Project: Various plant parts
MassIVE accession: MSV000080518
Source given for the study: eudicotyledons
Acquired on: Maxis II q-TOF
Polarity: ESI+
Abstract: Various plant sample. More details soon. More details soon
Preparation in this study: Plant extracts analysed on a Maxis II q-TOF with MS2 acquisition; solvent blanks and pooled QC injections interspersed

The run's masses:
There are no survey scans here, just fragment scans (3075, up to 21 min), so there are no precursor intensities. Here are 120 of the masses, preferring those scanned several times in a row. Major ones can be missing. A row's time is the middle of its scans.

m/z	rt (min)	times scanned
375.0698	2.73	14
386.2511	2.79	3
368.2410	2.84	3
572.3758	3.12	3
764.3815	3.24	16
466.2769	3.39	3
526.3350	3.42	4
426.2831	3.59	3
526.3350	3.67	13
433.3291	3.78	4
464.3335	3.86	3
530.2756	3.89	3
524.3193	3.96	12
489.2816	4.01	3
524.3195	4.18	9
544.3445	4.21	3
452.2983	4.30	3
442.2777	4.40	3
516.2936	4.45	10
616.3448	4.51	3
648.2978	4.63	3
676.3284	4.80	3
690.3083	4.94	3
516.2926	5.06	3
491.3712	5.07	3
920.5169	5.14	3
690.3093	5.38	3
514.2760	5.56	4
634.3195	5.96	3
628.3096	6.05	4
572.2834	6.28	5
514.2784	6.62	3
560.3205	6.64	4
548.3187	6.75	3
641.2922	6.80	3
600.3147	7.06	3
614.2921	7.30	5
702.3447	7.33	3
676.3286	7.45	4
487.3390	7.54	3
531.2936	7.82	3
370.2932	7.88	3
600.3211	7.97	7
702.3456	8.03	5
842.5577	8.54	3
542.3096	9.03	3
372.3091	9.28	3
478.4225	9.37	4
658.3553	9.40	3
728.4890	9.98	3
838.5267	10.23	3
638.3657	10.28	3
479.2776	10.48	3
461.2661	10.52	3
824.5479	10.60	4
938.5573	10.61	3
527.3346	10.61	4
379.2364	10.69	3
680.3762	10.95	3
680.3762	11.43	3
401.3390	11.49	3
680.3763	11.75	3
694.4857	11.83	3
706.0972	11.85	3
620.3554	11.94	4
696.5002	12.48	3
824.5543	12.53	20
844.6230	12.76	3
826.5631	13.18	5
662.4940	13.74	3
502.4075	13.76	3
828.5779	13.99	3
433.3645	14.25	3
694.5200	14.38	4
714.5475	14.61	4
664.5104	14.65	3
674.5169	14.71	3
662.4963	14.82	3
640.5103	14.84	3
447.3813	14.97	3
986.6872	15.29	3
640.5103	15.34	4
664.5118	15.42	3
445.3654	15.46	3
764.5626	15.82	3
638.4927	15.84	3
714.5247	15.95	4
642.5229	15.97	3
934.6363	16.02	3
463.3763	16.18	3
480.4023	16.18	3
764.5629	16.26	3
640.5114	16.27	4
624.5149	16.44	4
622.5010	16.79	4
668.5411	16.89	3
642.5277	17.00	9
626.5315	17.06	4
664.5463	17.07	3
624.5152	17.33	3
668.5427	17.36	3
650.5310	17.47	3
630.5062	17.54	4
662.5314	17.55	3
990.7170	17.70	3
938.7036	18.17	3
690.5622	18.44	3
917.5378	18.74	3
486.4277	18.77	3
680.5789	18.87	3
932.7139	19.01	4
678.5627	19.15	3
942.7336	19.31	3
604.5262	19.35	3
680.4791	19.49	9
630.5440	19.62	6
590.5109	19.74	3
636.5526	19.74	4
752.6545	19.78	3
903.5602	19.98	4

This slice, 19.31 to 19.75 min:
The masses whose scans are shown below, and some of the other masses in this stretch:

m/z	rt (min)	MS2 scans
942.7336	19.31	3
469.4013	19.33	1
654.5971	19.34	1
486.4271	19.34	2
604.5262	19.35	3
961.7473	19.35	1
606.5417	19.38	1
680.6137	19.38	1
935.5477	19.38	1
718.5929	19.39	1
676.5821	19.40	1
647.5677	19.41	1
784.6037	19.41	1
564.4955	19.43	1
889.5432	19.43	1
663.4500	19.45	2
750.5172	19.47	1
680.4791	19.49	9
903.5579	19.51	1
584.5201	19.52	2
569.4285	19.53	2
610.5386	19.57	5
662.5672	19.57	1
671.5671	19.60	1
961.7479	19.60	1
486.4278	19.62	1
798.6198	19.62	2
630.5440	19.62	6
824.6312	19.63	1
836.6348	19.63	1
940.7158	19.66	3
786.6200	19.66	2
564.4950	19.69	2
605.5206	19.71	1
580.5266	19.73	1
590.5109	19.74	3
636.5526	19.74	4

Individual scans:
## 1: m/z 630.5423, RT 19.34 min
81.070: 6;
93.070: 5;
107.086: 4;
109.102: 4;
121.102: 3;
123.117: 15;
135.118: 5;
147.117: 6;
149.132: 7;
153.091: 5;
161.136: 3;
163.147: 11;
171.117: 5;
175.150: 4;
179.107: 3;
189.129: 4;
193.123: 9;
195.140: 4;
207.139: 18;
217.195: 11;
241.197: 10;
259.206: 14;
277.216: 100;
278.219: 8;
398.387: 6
C40H72NO4+; most likely C40H68O4 as [M+NH4]+. No structure assigned.
Annotated peaks:
- 81.070 = C6H9+
- 93.070 = C7H9+
- 107.086 = C8H11+
- 109.102 = C8H13+
- 123.117 = C9H15+
- 149.132 = C11H17+
- 153.091 = C9H13O2+
- 163.147 = C12H19+
- 171.117 = C13H15+
- 193.123 = C12H17O2+
- 217.195 = C16H25+
- 259.206 = C18H27O+
- 277.216 = C18H29O2+

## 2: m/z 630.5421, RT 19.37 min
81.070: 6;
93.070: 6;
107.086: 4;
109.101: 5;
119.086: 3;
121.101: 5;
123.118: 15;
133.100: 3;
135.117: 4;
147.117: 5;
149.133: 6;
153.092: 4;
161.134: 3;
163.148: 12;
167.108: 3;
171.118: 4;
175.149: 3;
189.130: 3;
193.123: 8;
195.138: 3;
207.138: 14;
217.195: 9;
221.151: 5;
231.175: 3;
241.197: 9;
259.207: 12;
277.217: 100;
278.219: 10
C40H72NO4+; most likely C40H68O4 as [M+NH4]+. No structure assigned.
Annotated peaks:
- 81.070 = C6H9+
- 93.070 = C7H9+
- 109.101 = C8H13+
- 149.133 = C11H17+
- 163.148 = C12H19+
- 207.138 = C13H19O2+
- 217.195 = C16H25+
- 277.217 = C18H29O2+

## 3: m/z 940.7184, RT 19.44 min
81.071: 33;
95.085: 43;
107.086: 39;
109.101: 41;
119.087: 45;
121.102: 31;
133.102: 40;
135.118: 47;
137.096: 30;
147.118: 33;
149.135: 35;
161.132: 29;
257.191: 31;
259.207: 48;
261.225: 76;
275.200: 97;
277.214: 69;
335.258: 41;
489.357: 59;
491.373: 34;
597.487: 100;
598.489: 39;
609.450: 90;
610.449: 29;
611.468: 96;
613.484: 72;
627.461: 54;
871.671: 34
Ion formula probably C57H98NO9+.
Annotated peaks:
- 95.085 = C7H11+
- 107.086 = C8H11+
- 109.101 = C8H13+
- 137.096 = C9H13O+
- 257.191 = C18H25O+
- 275.200 = C18H27O2+
- 277.214 = C18H29O2+
- 335.258 = C21H35O3+
- 489.357 = C30H49O5+
- 491.373 = C30H51O5+
- 597.487 = C39H65O4+
- 609.450 = C39H61O5+
- 611.468 = C39H63O5+
- 613.484 = C39H65O5+
- 627.461 = C39H63O6+
- 871.671 = C56H89NO6+•

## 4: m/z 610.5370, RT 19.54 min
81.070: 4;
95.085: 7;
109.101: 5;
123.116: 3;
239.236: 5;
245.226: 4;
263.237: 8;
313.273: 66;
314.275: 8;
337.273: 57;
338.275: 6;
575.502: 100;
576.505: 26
diacylglycerol; DG 16:0_18:2; C37H68O5; [M+NH4]+.
Annotated peaks:
- 95.085 = C7H11+
- 109.101 = C8H13+
- 239.236 = C16H31O+
- 245.226 = C18H29+
- 263.237 = C18H31O+
- 313.273 = C19H37O3+
- 337.273 = C21H37O3+
- 575.502 = C37H67O4+ loss of H2O + NH3

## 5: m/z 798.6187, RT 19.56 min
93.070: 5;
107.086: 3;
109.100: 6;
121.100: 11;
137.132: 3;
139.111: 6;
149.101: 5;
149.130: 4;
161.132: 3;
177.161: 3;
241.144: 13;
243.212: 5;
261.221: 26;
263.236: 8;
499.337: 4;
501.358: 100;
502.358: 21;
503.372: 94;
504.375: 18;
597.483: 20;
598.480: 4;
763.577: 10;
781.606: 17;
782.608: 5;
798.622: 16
Fragments with one fitting formula: 109.100 C8H13+, 93.070 C7H9+.

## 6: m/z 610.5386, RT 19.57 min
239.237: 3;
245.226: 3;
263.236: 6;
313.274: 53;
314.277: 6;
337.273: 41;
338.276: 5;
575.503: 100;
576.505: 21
Fragments are those of a diacylglycerol. Mass fits DG 16:0_18:2, C37H68O5, as [M+NH4]+.
Annotated peaks:
- 263.236 = C18H31O+
- 313.274 = C19H37O3+
- 337.273 = C21H37O3+
- 575.503 = C37H67O4+ loss of H2O + NH3

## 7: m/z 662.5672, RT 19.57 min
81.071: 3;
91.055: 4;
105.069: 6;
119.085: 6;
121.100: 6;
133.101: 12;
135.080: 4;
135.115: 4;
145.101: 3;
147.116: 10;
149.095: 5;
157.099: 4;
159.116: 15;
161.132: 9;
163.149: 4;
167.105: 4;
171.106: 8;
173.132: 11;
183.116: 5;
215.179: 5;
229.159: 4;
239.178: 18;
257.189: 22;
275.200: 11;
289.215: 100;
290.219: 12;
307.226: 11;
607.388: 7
Ion formula probably C41H76NO5+.
Annotated peaks:
- 105.069 = C8H9+
- 119.085 = C9H11+
- 149.095 = C10H13O+
- 173.132 = C13H17+
- 183.116 = C14H15+
- 215.179 = C16H23+
- 229.159 = C16H21O+
- 239.178 = C18H23+
- 257.189 = C18H25O+
- 275.200 = C18H27O2+
- 289.215 = C19H29O2+
- 307.226 = C19H31O3+

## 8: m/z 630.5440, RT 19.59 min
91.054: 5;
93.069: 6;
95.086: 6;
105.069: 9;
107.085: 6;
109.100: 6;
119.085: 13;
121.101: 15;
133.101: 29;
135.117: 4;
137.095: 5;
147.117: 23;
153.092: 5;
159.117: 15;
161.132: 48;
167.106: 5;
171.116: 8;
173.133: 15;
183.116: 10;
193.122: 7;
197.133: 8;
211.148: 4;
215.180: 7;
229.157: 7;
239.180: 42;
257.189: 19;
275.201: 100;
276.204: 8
Fragments with one fitting formula: 173.133 C13H17+, 171.116 C13H15+, 119.085 C9H11+, 109.100 C8H13+, 107.085 C8H11+, 105.069 C8H9+, 95.086 C7H11+, 93.069 C7H9+. Tentative formulas, best first: C40H72NO4+ 0.45.

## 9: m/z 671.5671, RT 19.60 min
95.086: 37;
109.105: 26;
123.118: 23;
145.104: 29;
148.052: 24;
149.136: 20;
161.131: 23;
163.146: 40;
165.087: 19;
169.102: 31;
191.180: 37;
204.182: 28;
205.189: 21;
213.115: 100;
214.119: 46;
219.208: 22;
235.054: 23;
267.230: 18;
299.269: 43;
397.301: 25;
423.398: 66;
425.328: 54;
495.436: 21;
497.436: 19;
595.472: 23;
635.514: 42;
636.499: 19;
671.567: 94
Fragments with one fitting formula: 169.102 C13H13+.

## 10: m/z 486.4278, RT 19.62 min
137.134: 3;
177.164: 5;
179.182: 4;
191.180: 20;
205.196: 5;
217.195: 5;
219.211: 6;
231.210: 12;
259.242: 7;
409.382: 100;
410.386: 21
C32H56NO2+; most likely C32H52O2 as [M+NH4]+. No structure assigned. Likely class: Prenol lipids.
Structure candidates for C32H52O2 [M+NH4]+, most likely first:
- lupeol acetate, C=C(C)C1CCC2(C)CCC3(C)C(CCC4C5(C)CCC(OC(C)=O)C(C)(C)C5CCC43C)C12: 19%
- taraxasterol acetate, C=C1CCC2(C)CCC3(C)C(CCC4C5(C)CCC(OC(C)=O)C(C)(C)C5CCC43C)C2C1C: 12%
- Germanicol acetate, CC(=O)OC1CCC2(C)C(CCC3(C)C2CCC2C4=CC(C)(C)CCC4(C)CCC23C)C1(C)C: 9%
- none of these: 60%
Annotated peaks:
- 177.164 = C13H21+
- 191.180 = C14H23+
- 217.195 = C16H25+
- 219.211 = C16H27+
- 231.210 = C17H27+
- 259.242 = C19H31+
- 409.382 = C30H49+ loss of C2H7NO2

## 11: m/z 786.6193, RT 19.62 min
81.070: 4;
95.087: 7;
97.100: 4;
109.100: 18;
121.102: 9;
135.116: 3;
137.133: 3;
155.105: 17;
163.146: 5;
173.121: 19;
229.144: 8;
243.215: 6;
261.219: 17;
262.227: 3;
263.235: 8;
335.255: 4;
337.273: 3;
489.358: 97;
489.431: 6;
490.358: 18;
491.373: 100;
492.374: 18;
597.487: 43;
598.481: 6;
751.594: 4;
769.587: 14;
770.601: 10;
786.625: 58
Fragments with one fitting formula: 109.100 C8H13+.

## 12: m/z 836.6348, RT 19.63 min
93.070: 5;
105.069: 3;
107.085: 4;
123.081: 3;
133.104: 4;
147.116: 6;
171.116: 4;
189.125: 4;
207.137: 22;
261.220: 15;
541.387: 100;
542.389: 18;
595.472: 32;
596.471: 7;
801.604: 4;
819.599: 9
Fragments with one fitting formula: 93.070 C7H9+.

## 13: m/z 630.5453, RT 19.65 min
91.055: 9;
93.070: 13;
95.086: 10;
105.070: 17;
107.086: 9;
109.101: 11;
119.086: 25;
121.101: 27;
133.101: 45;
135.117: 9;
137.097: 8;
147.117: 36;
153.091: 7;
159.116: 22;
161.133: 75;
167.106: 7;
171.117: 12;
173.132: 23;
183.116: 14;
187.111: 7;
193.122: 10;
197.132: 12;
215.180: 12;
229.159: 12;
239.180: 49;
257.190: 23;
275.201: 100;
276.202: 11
Fragments with one fitting formula: 173.132 C13H17+, 171.117 C13H15+, 137.097 C9H13O+, 119.086 C9H11+, 109.101 C8H13+, 107.086 C8H11+, 105.070 C8H9+, 95.086 C7H11+, 93.070 C7H9+.

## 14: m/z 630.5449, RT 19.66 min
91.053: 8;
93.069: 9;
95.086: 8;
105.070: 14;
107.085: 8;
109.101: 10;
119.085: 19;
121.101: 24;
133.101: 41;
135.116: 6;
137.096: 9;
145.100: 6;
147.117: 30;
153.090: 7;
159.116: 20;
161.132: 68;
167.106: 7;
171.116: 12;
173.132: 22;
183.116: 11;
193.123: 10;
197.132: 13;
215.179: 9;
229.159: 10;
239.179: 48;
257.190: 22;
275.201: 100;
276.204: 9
Fragments with one fitting formula: 173.132 C13H17+, 171.116 C13H15+, 119.085 C9H11+, 109.101 C8H13+, 107.085 C8H11+, 105.070 C8H9+, 95.086 C7H11+, 93.069 C7H9+, 91.053 C7H7+. Tentative formulas, best first: C40H72NO4+ 0.39.

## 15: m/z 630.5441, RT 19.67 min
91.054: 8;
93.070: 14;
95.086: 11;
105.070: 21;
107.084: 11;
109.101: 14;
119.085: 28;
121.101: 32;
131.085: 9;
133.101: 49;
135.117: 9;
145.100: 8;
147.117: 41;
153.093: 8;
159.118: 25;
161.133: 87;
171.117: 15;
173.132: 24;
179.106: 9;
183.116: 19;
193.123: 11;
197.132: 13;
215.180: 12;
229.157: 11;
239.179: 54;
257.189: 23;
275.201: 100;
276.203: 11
Fragments with one fitting formula: 173.132 C13H17+, 171.117 C13H15+, 131.085 C10H11+, 119.085 C9H11+, 109.101 C8H13+, 105.070 C8H9+, 95.086 C7H11+, 93.070 C7H9+, 91.054 C7H7+.

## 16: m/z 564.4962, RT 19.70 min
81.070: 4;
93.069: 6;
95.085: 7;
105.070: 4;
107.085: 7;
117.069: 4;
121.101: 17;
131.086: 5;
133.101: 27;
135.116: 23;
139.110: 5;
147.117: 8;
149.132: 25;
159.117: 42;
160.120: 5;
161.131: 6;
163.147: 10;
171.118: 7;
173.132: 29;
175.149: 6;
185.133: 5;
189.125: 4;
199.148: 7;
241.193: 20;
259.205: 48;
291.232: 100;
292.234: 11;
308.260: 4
C35H66NO4+; most likely C35H62O4 as [M+NH4]+. No structure assigned. Likely class: Fatty Acyls.
Annotated peaks:
- 81.070 = C6H9+
- 93.069 = C7H9+
- 95.085 = C7H11+
- 105.070 = C8H9+
- 107.085 = C8H11+
- 117.069 = C9H9+
- 149.132 = C11H17+
- 163.147 = C12H19+
- 173.132 = C13H17+
- 175.149 = C13H19+
- 185.133 = C14H17+
- 199.148 = C15H19+
- 241.193 = C18H25+
- 259.205 = C18H27O+
- 291.232 = C19H31O2+

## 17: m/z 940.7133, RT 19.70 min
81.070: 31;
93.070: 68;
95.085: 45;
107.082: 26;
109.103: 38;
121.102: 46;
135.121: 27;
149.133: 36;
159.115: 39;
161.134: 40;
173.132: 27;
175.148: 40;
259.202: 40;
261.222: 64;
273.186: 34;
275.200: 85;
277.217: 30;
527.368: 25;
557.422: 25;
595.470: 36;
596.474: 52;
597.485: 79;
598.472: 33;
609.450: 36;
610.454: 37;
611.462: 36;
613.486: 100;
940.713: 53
Fragments with one fitting formula: 173.132 C13H17+, 149.133 C11H17+, 95.085 C7H11+, 93.070 C7H9+, 81.070 C6H9+.

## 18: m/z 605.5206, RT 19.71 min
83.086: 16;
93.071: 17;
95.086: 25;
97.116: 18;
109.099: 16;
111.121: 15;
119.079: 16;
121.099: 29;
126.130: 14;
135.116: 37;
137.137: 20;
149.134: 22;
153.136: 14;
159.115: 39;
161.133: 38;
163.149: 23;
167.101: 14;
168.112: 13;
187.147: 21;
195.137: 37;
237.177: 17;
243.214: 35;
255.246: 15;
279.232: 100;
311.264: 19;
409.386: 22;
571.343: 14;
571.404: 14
Composition C37H69N2O4+; not identified further. This ion alone may not settle the call.

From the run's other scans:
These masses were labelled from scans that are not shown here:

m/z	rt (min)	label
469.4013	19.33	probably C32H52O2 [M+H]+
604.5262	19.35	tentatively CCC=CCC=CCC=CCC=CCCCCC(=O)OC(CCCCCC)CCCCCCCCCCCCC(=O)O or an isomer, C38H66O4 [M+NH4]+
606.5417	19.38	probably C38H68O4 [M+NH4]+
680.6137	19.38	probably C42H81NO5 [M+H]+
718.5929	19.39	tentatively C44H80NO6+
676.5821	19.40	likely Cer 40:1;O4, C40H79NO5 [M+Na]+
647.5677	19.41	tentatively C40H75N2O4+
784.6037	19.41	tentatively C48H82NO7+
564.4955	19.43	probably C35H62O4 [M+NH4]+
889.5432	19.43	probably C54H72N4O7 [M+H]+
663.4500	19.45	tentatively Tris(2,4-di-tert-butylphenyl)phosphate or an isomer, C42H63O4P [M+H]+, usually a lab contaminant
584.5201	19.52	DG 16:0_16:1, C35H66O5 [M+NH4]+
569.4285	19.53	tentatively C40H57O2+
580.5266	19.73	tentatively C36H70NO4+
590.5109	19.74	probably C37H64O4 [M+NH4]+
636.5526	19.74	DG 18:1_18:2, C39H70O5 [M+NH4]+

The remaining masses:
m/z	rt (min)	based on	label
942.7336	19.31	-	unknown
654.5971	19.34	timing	probably [M+H]+ of the molecule that gives 676.5821 (likely Cer 40:1;O4)
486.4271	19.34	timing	probably [M+NH4]+ of the molecule that gives 469.4013 (C32H52O2)
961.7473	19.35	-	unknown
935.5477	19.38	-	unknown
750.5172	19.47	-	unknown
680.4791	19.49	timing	probably [M+NH4]+ of the molecule that gives 663.4500 (tentatively Tris(2,4-di-tert-butylphenyl)phosphate or an isomer), usually a lab contaminant
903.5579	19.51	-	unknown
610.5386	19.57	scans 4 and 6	DG 16:0_18:2, C37H68O5 [M+NH4]+
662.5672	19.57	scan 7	tentatively C41H76NO5+
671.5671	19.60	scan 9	unknown
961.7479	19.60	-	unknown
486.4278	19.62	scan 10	probably C32H52O2 [M+NH4]+
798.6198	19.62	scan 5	unknown
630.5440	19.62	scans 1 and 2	probably C40H68O4 [M+NH4]+
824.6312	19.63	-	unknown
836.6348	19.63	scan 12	unknown
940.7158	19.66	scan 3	tentatively C57H98NO9+
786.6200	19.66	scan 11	unknown
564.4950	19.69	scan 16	probably C35H62O4 [M+NH4]+
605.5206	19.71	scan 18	probably C37H69N2O4+

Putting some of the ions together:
- At 19.33 min, 2 masses probably come from one molecule, C32H52O2: 469.4013 [M+H]+ and 486.4271 [M+NH4]+.
- At 19.40 min, 2 masses probably come from one molecule, likely Cer 40:1;O4 (C40H79NO5): 676.5821 [M+Na]+ and 654.5971 [M+H]+.
- At 19.45 min, 2 masses probably come from one molecule, tentatively Tris(2,4-di-tert-butylphenyl)phosphate or an isomer (C42H63O4P), usually a lab contaminant: 663.4500 [M+H]+ and 680.4791 [M+NH4]+.